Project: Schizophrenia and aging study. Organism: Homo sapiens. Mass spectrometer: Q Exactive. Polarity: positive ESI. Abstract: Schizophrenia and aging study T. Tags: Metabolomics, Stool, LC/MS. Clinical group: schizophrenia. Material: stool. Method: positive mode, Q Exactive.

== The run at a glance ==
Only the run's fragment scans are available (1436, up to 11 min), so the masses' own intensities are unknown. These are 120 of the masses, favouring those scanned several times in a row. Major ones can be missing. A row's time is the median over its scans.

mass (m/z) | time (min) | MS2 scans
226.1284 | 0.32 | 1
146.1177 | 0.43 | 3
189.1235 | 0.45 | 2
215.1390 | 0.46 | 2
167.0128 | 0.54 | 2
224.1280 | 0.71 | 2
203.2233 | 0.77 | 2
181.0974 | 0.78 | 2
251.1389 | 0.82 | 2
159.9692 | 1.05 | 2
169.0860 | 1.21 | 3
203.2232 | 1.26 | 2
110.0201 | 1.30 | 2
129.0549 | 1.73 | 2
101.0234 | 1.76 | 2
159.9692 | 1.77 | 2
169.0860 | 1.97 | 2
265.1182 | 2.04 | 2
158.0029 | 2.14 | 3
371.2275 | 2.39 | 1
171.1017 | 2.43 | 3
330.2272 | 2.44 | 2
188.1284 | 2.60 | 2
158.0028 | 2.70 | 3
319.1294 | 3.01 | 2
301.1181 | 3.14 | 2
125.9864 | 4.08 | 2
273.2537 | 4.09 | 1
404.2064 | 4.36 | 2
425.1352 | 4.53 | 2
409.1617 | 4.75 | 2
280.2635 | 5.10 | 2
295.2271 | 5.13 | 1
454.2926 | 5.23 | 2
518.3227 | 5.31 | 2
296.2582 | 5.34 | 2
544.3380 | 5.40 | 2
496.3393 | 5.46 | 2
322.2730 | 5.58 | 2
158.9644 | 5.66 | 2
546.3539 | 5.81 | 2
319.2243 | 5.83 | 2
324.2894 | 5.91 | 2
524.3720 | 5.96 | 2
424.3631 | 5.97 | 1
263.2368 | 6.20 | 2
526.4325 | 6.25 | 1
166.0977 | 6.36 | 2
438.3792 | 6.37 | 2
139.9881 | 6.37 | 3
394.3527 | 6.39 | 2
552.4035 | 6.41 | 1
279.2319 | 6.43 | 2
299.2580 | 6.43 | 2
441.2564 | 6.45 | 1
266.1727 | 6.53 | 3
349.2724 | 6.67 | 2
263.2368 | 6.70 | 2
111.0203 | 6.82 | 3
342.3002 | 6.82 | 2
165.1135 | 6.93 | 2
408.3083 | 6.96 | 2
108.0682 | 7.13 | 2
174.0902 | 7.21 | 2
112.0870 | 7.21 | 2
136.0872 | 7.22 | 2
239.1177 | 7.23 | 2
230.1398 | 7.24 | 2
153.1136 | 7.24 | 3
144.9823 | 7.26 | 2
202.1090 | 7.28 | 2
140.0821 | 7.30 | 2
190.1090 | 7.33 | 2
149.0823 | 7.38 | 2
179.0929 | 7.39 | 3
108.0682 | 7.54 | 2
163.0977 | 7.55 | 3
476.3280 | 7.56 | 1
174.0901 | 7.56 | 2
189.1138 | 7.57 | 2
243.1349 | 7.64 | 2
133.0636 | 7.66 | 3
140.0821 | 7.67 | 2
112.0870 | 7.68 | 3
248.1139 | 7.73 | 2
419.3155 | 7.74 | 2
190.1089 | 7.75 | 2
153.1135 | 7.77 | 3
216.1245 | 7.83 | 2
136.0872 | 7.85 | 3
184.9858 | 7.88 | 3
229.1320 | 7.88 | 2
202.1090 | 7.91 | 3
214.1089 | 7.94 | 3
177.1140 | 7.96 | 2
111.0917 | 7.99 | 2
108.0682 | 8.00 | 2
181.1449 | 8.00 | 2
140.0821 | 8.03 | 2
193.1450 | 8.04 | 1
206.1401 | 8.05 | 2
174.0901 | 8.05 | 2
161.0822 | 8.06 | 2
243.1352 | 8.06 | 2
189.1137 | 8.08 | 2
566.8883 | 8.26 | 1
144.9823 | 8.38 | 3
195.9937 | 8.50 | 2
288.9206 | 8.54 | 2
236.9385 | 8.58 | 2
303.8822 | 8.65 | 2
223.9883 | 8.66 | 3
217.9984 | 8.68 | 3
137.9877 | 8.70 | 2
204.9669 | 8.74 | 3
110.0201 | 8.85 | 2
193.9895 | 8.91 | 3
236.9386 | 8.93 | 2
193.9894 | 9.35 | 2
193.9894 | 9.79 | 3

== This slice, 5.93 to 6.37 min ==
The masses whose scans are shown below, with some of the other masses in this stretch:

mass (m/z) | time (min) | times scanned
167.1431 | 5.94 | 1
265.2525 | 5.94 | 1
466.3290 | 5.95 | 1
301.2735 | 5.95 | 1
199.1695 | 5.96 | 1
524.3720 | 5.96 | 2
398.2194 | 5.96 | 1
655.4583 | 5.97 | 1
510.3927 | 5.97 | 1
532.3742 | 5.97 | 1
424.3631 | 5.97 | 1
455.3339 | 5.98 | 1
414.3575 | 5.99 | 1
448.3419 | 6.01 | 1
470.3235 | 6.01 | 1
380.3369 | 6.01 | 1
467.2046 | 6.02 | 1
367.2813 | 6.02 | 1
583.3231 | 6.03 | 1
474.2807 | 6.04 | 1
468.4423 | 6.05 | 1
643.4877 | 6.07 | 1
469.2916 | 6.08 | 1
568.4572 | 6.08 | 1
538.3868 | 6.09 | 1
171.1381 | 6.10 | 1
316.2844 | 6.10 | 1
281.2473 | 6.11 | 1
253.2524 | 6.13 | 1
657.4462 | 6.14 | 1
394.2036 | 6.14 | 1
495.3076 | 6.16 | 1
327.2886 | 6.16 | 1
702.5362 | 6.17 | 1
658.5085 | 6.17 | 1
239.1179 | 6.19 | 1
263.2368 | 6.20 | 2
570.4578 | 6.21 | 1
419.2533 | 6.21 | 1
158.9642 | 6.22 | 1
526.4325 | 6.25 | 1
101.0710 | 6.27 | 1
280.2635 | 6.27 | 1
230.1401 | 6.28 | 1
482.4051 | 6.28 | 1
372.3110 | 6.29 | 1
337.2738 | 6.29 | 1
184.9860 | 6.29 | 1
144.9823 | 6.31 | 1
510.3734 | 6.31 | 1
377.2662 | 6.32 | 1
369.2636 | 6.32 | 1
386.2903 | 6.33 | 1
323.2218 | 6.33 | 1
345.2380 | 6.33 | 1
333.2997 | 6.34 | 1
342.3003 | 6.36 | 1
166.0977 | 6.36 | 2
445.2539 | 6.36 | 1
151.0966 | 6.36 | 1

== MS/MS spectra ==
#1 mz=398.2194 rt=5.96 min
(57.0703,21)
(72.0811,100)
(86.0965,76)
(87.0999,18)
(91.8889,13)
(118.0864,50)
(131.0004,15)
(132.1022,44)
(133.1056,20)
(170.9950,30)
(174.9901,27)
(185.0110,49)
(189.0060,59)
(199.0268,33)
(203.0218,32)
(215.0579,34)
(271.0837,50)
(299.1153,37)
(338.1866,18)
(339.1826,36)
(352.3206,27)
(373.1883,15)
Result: Fragments with one fitting formula: 132.1022 C6H14NO2+, 118.0864 C5H12NO2+, 86.0965 C5H12N+, 72.0811 C4H10N+, 57.0703 C4H9+. Commonly read as 86.0965 (leucine or isoleucine immonium), though other structures fit. No formula scored well. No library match.

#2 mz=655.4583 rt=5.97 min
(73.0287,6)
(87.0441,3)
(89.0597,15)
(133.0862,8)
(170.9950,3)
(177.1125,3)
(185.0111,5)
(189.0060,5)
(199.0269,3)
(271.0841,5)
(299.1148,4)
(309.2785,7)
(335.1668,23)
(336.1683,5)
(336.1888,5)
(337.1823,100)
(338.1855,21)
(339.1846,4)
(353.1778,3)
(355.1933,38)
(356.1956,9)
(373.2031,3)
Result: Fragments with one fitting formula: 133.0862 C6H13O3+, 89.0597 C4H9O2+, 73.0287 C3H5O2+. Commonly read as 89.0597 (polyethylene glycol unit), though other structures fit. No formula scored well. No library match.

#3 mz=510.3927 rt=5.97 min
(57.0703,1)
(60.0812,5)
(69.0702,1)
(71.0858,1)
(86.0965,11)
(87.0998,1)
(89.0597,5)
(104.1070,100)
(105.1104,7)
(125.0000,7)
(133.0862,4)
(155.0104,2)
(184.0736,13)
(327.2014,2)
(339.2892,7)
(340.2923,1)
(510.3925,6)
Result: Lipid LPC O-18:0 (C26H56NO6P, [M+H]+), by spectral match. Class: ether lysophosphatidylcholine.
Assigned peaks:
  510.3925 C26H57NO6P+ precursor
  184.0736 C5H15NO4P+
  125.0000 C2H6O4P+
  104.1070 C5H14NO+
  86.0965 C5H12N+
  71.0858 C5H11+
  60.0812 C3H10N+
  57.0703 C4H9+

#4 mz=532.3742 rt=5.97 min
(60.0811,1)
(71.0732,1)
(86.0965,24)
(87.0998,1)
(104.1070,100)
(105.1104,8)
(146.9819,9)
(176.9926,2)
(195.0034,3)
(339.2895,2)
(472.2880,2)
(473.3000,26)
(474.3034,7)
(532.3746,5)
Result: Elutes with scan 3, and together they fit one molecule, C26H56NO6P, as [M+H]+ there and [M+Na]+ here. C26H56NO6P, seen as [M+Na]+: LPC O-18:0. Class: ether lysophosphatidylcholine.
Assigned peaks:
  532.3746 C26H56NNaO6P+ precursor
  473.3000 C23H47NaO6P+
  146.9819 C2H5NaO4P+
  104.1070 C5H14NO+
  86.0965 C5H12N+
  60.0811 C3H10N+

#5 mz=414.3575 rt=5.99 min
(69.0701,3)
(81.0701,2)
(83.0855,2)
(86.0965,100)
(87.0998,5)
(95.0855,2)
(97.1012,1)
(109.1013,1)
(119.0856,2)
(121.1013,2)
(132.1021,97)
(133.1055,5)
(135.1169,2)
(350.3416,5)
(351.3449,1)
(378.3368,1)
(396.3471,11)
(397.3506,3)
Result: The ion is C24H48NO4+. Likely class: Carboxylic acids and derivatives.
Assigned peaks:
  396.3471 C24H46NO3+
  350.3416 C23H44NO+
  132.1021 C6H14NO2+
  86.0965 C5H12N+

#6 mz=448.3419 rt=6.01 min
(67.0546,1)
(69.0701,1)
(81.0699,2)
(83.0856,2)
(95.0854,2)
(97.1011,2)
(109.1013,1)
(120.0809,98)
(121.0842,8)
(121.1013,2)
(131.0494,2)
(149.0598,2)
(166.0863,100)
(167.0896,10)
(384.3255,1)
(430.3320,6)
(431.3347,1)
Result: The ion is C27H46NO4+. Likely class: Carboxylic acids and derivatives.
Assigned peaks:
  430.3320 C27H44NO3+
  166.0863 C9H12NO2+
  120.0809 C8H10N+

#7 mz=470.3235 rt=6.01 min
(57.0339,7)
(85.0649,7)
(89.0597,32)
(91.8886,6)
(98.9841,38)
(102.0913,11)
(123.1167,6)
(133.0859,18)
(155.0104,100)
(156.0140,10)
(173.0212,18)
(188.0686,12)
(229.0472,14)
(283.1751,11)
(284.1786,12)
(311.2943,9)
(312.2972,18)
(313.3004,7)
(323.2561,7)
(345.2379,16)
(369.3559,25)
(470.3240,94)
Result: Likely formula C27H45NO4 ([M+Na]+, ion C27H45NNaO4+). Likely class: Carboxylic acids and derivatives. Another ion of the same compound would help confirm this.
Assigned peaks:
  470.3240 C27H45NNaO4+ precursor
  323.2561 C18H36NaO3+
  311.2943 C20H39O2+
  229.0472 C11H10NaO4+
  188.0686 C9H11NNaO2+
  173.0212 C8H6NaO3+
  123.1167 C9H15+
  102.0913 C5H12NO+
  85.0649 C5H9O+
  57.0339 C3H5O+

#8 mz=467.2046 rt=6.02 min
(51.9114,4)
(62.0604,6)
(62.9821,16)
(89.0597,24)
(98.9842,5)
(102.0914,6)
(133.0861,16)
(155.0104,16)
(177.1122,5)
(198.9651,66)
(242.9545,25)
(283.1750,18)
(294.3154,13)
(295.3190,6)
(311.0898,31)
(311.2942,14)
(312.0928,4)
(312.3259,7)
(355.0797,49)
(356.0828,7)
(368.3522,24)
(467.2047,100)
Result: Fragments with one fitting formula: 133.0861 C6H13O3+, 102.0914 C5H12NO+, 89.0597 C4H9O2+, 62.0604 C2H8NO+. Commonly read as 133.0861 (polyethylene glycol unit), 89.0597 (polyethylene glycol unit), though other structures fit. No formula scored well. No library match.

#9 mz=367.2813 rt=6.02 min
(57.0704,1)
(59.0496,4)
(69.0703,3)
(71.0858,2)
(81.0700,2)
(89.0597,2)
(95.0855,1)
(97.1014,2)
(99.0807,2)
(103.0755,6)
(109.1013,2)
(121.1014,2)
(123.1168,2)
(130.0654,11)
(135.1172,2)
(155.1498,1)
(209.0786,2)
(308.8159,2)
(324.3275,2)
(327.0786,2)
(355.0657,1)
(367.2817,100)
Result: Best ion formula, uncertain: C20H40NaO4+. Another ion of the same compound would help confirm this.
Assigned peaks:
  367.2817 C20H40NaO4+ precursor
  135.1172 C10H15+
  123.1168 C9H15+
  121.1014 C9H13+
  109.1013 C8H13+
  103.0755 C5H11O2+
  99.0807 C6H11O+
  97.1014 C7H13+
  95.0855 C7H11+
  81.0700 C6H9+
  71.0858 C5H11+
  69.0703 C5H9+
  59.0496 C3H7O+
  57.0704 C4H9+

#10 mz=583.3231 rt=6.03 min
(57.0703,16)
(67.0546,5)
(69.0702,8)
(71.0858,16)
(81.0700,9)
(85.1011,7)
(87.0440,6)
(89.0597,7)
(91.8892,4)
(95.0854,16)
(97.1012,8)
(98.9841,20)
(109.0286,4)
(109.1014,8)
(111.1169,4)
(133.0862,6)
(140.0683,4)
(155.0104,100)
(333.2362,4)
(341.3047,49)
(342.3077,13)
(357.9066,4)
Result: Probably LPI 18:0, C27H53O12P, as [M+H-H2O]+.
Assigned peaks:
  341.3047 C21H41O3+
  155.0104 C3H8O5P+
  133.0862 C6H13O3+
  109.1014 C8H13+
  98.9841 H4O4P+
  97.1012 C7H13+
  95.0854 C7H11+
  89.0597 C4H9O2+
  87.0440 C4H7O2+
  85.1011 C6H13+
  81.0700 C6H9+
  71.0858 C5H11+
  69.0702 C5H9+
  67.0546 C5H7+
  57.0703 C4H9+

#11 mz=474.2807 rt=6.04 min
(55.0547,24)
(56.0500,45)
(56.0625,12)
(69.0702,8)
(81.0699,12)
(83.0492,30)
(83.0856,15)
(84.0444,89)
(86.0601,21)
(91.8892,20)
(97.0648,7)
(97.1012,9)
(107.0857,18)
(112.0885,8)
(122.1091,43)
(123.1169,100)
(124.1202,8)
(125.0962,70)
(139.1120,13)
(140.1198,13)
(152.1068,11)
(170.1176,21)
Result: Fragments with one fitting formula: 170.1176 C9H16NO2+, 152.1068 C9H14NO+, 139.1120 C9H15O+, 125.0962 C8H13O+, 123.1169 C9H15+, 107.0857 C8H11+, 97.1012 C7H13+, 97.0648 C6H9O+, 86.0601 C4H8NO+, 84.0444 C4H6NO+, 83.0856 C6H11+, 83.0492 C5H7O+, 81.0699 C6H9+, 69.0702 C5H9+, 56.0500 C3H6N+, 55.0547 C4H7+. Commonly read as 84.0444 (glutamate or glutamine fragment), though other structures fit. Candidate ion formulas, none certain: C22H40N3O8+ 0.30. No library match.

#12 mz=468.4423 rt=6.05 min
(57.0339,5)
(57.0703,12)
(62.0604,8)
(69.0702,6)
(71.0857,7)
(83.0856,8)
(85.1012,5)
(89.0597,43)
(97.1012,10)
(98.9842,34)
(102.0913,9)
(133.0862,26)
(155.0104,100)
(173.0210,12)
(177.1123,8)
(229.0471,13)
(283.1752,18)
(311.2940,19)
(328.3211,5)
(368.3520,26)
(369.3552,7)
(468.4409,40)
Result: Fragments with one fitting formula: 133.0862 C6H13O3+, 102.0913 C5H12NO+, 97.1012 C7H13+, 89.0597 C4H9O2+, 85.1012 C6H13+, 83.0856 C6H11+, 71.0857 C5H11+, 69.0702 C5H9+, 62.0604 C2H8NO+, 57.0703 C4H9+, 57.0339 C3H5O+. Commonly read as 133.0862 (polyethylene glycol unit), 89.0597 (polyethylene glycol unit), though other structures fit. No formula scored well. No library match.

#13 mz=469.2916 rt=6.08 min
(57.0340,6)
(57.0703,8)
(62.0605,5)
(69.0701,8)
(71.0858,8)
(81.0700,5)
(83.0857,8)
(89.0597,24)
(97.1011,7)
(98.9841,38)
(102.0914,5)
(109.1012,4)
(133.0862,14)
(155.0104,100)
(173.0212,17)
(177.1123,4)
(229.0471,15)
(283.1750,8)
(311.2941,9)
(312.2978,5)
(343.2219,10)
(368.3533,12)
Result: Tentatively the lipid LPG O-16:1 (C22H45O8P, [M+H]+).
Assigned peaks:
  311.2941 C20H39O2+
  229.0471 C6H14O7P+
  173.0212 C3H10O6P+
  155.0104 C3H8O5P+
  133.0862 C6H13O3+
  109.1012 C8H13+
  98.9841 H4O4P+
  97.1011 C7H13+
  89.0597 C4H9O2+
  83.0857 C6H11+
  81.0700 C6H9+
  71.0858 C5H11+
  69.0701 C5H9+
  57.0703 C4H9+
  57.0340 C3H5O+

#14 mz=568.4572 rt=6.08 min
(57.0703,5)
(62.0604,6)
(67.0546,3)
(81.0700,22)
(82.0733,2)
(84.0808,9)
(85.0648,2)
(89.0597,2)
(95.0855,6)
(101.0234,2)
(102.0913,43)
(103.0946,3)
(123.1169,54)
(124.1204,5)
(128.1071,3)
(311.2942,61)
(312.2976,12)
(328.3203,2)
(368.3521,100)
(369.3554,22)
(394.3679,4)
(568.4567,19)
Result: Likely formula C33H61NO6 ([M+H]+, ion C33H62NO6+). Likely class: Fatty Acyls.
Chance of each structure for C33H61NO6 [M+H]+:
  CCCCCCCCCCCCCCCCCC(=O)OCCN1C(C)(C)CC(OC(=O)CCC(=O)O)CC1(C)C (in silico) 0.22
  not listed 0.78
Assigned peaks:
  568.4567 C33H62NO6+ precursor
  368.3521 C23H46NO2+
  311.2942 C20H39O2+
  123.1169 C9H15+
  102.0913 C5H12NO+
  95.0855 C7H11+
  84.0808 C5H10N+
  81.0700 C6H9+
  62.0604 C2H8NO+
  57.0703 C4H9+

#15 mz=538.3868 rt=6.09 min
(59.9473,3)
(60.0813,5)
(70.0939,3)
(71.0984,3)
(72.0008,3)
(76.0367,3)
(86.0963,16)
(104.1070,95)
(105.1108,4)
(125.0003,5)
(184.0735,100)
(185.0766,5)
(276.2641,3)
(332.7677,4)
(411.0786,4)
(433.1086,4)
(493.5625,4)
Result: Lipid: LPC 19:0 (C27H56NO7P, [M+H]+).
Assigned peaks:
  184.0735 C5H15NO4P+
  125.0003 C2H6O4P+
  104.1070 C5H14NO+
  86.0963 C5H12N+
  60.0813 C3H10N+

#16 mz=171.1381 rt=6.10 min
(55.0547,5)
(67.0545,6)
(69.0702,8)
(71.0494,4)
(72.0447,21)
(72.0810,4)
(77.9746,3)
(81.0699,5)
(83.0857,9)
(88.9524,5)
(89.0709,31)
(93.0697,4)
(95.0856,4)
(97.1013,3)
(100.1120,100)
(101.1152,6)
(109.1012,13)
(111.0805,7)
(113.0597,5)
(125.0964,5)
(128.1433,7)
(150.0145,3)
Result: Likely formula C10H18O2 ([M+H]+, ion C10H19O2+). Much of the strong signal is not assigned to this ion.

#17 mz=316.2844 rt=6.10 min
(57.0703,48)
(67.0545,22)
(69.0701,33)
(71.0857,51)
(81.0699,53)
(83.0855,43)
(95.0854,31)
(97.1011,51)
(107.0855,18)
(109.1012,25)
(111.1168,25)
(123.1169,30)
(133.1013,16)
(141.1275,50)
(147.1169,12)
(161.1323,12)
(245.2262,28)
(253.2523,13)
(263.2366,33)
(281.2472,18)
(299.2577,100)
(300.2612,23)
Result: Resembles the [M+NH4]+ spectrum of Neodihydroprotolichesterinic acid (CC1C(=O)OC(CCCCCCCCCC(C)(C)C)C1C(=O)O, m/z 344.2795); the precursor differs by -CO. So [M+NH4]+ of C18H34O3. Treat the relationship as a lead only.
Assigned peaks:
  299.2577 C18H35O3+
  281.2472 C18H33O2+
  263.2366 C18H31O+
  253.2523 C17H33O+
  245.2262 C18H29+
  161.1323 C12H17+
  147.1169 C11H15+
  133.1013 C10H13+
  123.1169 C9H15+
  111.1168 C8H15+
  109.1012 C8H13+
  107.0855 C8H11+
  97.1011 C7H13+
  95.0854 C7H11+
  83.0855 C6H11+
  81.0699 C6H9+
  71.0857 C5H11+
  69.0701 C5H9+
  67.0545 C5H7+
  57.0703 C4H9+

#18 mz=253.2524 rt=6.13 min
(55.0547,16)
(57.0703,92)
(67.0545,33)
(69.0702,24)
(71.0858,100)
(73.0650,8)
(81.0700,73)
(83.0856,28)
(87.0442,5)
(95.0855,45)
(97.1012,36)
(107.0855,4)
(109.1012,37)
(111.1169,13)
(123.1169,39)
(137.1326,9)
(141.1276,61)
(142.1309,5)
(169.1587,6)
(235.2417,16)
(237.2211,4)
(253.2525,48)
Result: The ion is C17H33O+. Likely class: Fatty Acyls.
Assigned peaks:
  253.2525 C17H33O+ precursor
  237.2211 C16H29O+
  235.2417 C17H31+
  169.1587 C11H21O+
  141.1276 C9H17O+
  137.1326 C10H17+
  123.1169 C9H15+
  111.1169 C8H15+
  109.1012 C8H13+
  107.0855 C8H11+
  97.1012 C7H13+
  95.0855 C7H11+
  83.0856 C6H11+
  81.0700 C6H9+
  73.0650 C4H9O+
  71.0858 C5H11+
  69.0702 C5H9+
  67.0545 C5H7+
  57.0703 C4H9+
  55.0547 C4H7+

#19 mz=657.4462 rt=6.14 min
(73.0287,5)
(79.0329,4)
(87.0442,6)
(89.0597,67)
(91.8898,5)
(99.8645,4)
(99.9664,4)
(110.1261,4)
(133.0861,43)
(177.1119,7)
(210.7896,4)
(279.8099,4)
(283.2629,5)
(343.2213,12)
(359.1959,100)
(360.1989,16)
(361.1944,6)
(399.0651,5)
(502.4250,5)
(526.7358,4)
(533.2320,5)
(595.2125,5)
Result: Fragments with one fitting formula: 133.0861 C6H13O3+, 89.0597 C4H9O2+, 87.0442 C4H7O2+, 73.0287 C3H5O2+. Commonly read as 133.0861 (polyethylene glycol unit), 89.0597 (polyethylene glycol unit), though other structures fit. No formula scored well. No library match.

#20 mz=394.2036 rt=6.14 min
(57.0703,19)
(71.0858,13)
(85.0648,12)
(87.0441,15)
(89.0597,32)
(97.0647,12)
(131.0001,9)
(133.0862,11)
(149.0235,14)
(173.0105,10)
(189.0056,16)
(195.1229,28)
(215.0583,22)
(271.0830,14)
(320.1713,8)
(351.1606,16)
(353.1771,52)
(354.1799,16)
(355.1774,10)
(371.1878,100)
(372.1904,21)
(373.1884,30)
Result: Fragments with one fitting formula: 133.0862 C6H13O3+, 97.0647 C6H9O+, 89.0597 C4H9O2+, 87.0441 C4H7O2+, 85.0648 C5H9O+, 71.0858 C5H11+, 57.0703 C4H9+. Commonly read as 89.0597 (polyethylene glycol unit), though other structures fit. No formula scored well. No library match.

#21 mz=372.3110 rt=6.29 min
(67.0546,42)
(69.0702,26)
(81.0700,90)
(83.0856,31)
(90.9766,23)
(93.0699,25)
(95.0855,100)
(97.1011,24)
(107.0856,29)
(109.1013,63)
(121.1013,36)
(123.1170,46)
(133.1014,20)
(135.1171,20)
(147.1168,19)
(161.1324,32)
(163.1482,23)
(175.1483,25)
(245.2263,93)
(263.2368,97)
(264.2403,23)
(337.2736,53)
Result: C21H38O4, [M+NH4]+: MG 18:2 or an isomer (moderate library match). (monoacylglycerol).
Assigned peaks:
  337.2736 C21H37O3+
  263.2368 C18H31O+
  245.2263 C18H29+
  175.1483 C13H19+
  163.1482 C12H19+
  161.1324 C12H17+
  147.1168 C11H15+
  135.1171 C10H15+
  133.1014 C10H13+
  123.1170 C9H15+
  121.1013 C9H13+
  109.1013 C8H13+
  107.0856 C8H11+
  97.1011 C7H13+
  95.0855 C7H11+
  93.0699 C7H9+
  83.0856 C6H11+
  81.0700 C6H9+

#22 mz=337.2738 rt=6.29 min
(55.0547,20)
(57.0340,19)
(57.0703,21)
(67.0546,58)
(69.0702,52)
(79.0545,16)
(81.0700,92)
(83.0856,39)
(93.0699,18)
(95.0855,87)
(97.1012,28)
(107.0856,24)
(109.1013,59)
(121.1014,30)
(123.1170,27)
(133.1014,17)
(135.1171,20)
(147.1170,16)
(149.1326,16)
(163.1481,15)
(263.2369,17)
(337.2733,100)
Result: Appears at about the same time as scan 21, and the two masses fit one molecule, C21H38O4, as [M+NH4]+ there and [M+H-H2O]+ here. So this ion is probably C21H37O3+.
Assigned peaks:
  337.2733 C21H37O3+ precursor
  263.2369 C18H31O+
  163.1481 C12H19+
  149.1326 C11H17+
  147.1170 C11H15+
  135.1171 C10H15+
  133.1014 C10H13+
  123.1170 C9H15+
  121.1014 C9H13+
  109.1013 C8H13+
  107.0856 C8H11+
  97.1012 C7H13+
  95.0855 C7H11+
  93.0699 C7H9+
  83.0856 C6H11+
  81.0700 C6H9+
  79.0545 C6H7+
  69.0702 C5H9+
  67.0546 C5H7+
  57.0703 C4H9+
  57.0340 C3H5O+
  55.0547 C4H7+

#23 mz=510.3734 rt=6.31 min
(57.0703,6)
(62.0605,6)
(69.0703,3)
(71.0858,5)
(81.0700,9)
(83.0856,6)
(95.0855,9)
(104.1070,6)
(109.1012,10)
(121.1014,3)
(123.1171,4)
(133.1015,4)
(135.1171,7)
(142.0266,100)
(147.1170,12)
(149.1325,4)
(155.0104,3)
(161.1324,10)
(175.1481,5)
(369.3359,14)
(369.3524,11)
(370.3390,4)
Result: Fragments with one fitting formula: 161.1324 C12H17+, 147.1170 C11H15+, 135.1171 C10H15+, 109.1012 C8H13+, 104.1070 C5H14NO+, 95.0855 C7H11+, 83.0856 C6H11+, 81.0700 C6H9+, 62.0605 C2H8NO+, 57.0703 C4H9+. No formula scored well. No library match.

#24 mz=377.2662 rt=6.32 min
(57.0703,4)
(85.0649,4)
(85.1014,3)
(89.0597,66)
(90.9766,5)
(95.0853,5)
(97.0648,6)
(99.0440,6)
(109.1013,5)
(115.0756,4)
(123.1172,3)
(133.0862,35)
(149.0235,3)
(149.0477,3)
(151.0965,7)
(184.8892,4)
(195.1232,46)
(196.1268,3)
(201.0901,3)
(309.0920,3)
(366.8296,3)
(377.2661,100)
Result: Elutes with scan 21, and the two masses fit one molecule, C21H38O4, as [M+NH4]+ there and [M+Na]+ here. So this ion is probably C21H38NaO4+.
Assigned peaks:
  377.2661 C21H38NaO4+ precursor
  151.0965 C6H15O4+
  123.1172 C9H15+
  115.0756 C6H11O2+
  109.1013 C8H13+
  99.0440 C5H7O2+
  97.0648 C6H9O+
  95.0853 C7H11+
  85.1014 C6H13+
  85.0649 C5H9O+
  57.0703 C4H9+

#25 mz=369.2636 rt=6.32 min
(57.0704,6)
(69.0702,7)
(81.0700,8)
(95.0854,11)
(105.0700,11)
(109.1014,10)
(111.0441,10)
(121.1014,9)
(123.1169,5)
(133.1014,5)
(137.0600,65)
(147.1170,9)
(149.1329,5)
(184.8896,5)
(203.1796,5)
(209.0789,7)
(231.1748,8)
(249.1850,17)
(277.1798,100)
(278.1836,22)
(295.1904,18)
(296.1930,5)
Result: Best ion formula, uncertain: C21H37O5+. Another ion of the same compound would help confirm this.
Assigned peaks:
  295.1904 C17H27O4+
  249.1850 C16H25O2+
  203.1796 C15H23+
  149.1329 C11H17+
  147.1170 C11H15+
  137.0600 C8H9O2+
  133.1014 C10H13+
  123.1169 C9H15+
  121.1014 C9H13+
  111.0441 C6H7O2+
  109.1014 C8H13+
  105.0700 C8H9+
  95.0854 C7H11+
  81.0700 C6H9+
  69.0702 C5H9+
  57.0704 C4H9+

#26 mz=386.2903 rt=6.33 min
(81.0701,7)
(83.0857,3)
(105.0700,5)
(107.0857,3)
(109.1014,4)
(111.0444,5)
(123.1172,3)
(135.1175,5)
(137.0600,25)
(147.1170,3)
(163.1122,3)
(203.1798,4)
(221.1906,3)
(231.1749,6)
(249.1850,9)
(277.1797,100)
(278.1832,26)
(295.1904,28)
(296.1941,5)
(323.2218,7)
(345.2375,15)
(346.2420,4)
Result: Likely formula C21H36O5 ([M+NH4]+, ion C21H40NO5+). Much of the strong signal is not assigned to this ion.

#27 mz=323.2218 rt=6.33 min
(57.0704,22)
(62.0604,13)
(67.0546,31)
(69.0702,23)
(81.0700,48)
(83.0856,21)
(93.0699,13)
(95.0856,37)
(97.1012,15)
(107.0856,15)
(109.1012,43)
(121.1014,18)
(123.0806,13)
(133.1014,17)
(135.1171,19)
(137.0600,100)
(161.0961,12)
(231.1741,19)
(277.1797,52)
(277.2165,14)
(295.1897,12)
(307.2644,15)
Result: The ion is C19H31O4+.
Assigned peaks:
  295.1897 C17H27O4+
  277.2165 C18H29O2+
  277.1797 C17H25O3+
  231.1741 C16H23O+
  161.0961 C11H13O+
  137.0600 C8H9O2+
  135.1171 C10H15+
  133.1014 C10H13+
  123.0806 C8H11O+
  121.1014 C9H13+
  109.1012 C8H13+
  107.0856 C8H11+
  97.1012 C7H13+
  95.0856 C7H11+
  93.0699 C7H9+
  83.0856 C6H11+
  81.0700 C6H9+
  69.0702 C5H9+
  67.0546 C5H7+
  57.0704 C4H9+

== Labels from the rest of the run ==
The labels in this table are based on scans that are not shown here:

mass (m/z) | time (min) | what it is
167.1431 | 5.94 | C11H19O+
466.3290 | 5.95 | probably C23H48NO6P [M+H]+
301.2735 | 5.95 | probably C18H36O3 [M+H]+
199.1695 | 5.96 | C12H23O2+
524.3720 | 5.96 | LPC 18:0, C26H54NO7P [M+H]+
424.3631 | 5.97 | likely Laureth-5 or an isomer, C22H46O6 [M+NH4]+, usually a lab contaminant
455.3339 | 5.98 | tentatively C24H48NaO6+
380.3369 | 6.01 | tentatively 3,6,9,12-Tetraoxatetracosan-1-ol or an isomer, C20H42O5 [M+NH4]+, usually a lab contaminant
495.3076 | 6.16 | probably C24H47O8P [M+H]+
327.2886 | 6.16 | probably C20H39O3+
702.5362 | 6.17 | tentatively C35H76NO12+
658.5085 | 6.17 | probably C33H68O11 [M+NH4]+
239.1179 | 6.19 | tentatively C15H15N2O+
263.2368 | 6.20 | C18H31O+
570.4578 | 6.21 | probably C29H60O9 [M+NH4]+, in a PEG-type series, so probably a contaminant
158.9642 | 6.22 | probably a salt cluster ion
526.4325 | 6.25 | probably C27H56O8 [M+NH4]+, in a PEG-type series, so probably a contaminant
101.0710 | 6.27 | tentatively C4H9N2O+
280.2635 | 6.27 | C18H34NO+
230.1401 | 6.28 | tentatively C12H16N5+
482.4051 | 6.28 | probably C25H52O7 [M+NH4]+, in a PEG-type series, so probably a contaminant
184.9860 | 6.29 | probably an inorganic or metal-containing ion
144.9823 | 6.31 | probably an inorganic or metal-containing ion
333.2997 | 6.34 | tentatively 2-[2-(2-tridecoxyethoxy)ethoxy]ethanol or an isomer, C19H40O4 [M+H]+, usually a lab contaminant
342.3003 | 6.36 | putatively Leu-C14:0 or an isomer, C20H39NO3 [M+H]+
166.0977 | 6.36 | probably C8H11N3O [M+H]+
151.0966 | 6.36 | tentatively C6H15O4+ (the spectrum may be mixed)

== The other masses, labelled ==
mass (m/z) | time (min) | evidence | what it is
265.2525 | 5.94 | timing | probably [M+H-2H2O]+ of the molecule that gives 301.2735 (C18H36O3)
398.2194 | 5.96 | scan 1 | unknown
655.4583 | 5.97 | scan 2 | unknown
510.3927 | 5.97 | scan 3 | putatively LPC O-18:0, C26H56NO6P [M+H]+
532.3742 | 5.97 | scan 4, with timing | probably [M+Na]+ of the molecule that gives 510.3927 (putatively LPC O-18:0)
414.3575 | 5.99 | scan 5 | C24H48NO4+
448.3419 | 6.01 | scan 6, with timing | probably [M+H]+ of the molecule that gives 470.3235 (C27H45NO4)
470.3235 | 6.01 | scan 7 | probably C27H45NO4 [M+Na]+
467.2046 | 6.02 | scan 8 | unknown
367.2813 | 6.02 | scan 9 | tentatively C20H40NaO4+
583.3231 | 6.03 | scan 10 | likely LPI 18:0, C27H53O12P [M+H-H2O]+
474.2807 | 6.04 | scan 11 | unknown
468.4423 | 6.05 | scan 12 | unknown
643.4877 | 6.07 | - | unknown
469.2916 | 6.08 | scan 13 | tentatively LPG O-16:1, C22H45O8P [M+H]+
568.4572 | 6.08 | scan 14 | probably C33H61NO6 [M+H]+
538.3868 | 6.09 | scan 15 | LPC 19:0, C27H56NO7P [M+H]+
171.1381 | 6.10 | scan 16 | probably C10H18O2 [M+H]+ (the spectrum may be mixed)
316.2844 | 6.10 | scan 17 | probably C18H34O3 [M+NH4]+
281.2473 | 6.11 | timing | probably [M+H-H2O]+ of the molecule that gives 316.2844 (C18H34O3)
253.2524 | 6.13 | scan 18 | C17H33O+
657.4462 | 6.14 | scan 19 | unknown
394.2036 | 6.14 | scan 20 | unknown
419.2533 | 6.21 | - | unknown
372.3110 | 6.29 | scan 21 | tentatively MG 18:2 or an isomer, C21H38O4 [M+NH4]+
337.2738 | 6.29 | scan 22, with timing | probably [M+H-H2O]+ of the molecule that gives 372.3110 (tentatively MG 18:2 or an isomer)
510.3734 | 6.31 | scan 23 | unknown
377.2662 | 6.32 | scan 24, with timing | probably [M+Na]+ of the molecule that gives 372.3110 (tentatively MG 18:2 or an isomer)
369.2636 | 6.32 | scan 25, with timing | probably [M+H]+ of the molecule that gives 386.2903 (C21H36O5)
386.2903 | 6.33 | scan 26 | probably C21H36O5 [M+NH4]+ (the spectrum may be mixed)
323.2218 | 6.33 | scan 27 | C19H31O4+
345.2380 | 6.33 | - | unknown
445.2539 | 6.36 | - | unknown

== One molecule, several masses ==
- At 5.95 min, 2 masses probably come from one molecule, C18H36O3: 301.2735 [M+H]+ and 265.2525 [M+H-2H2O]+.
- At 5.97 min, 2 masses probably come from one molecule, putatively LPC O-18:0 (C26H56NO6P): 510.3927 [M+H]+ and 532.3742 [M+Na]+.
- At 6.01 min, 2 masses probably come from one molecule, C27H45NO4: 470.3235 [M+Na]+ and 448.3419 [M+H]+.
- At 6.10 min, 2 masses probably come from one molecule, C18H34O3: 316.2844 [M+NH4]+ and 281.2473 [M+H-H2O]+.
- At 6.29 min, 3 masses probably come from one molecule, tentatively MG 18:2 or an isomer (C21H38O4): 372.3110 [M+NH4]+, 377.2662 [M+Na]+ and 337.2738 [M+H-H2O]+.
- At 6.33 min, 2 masses probably come from one molecule, C21H36O5: 386.2903 [M+NH4]+ and 369.2636 [M+H]+.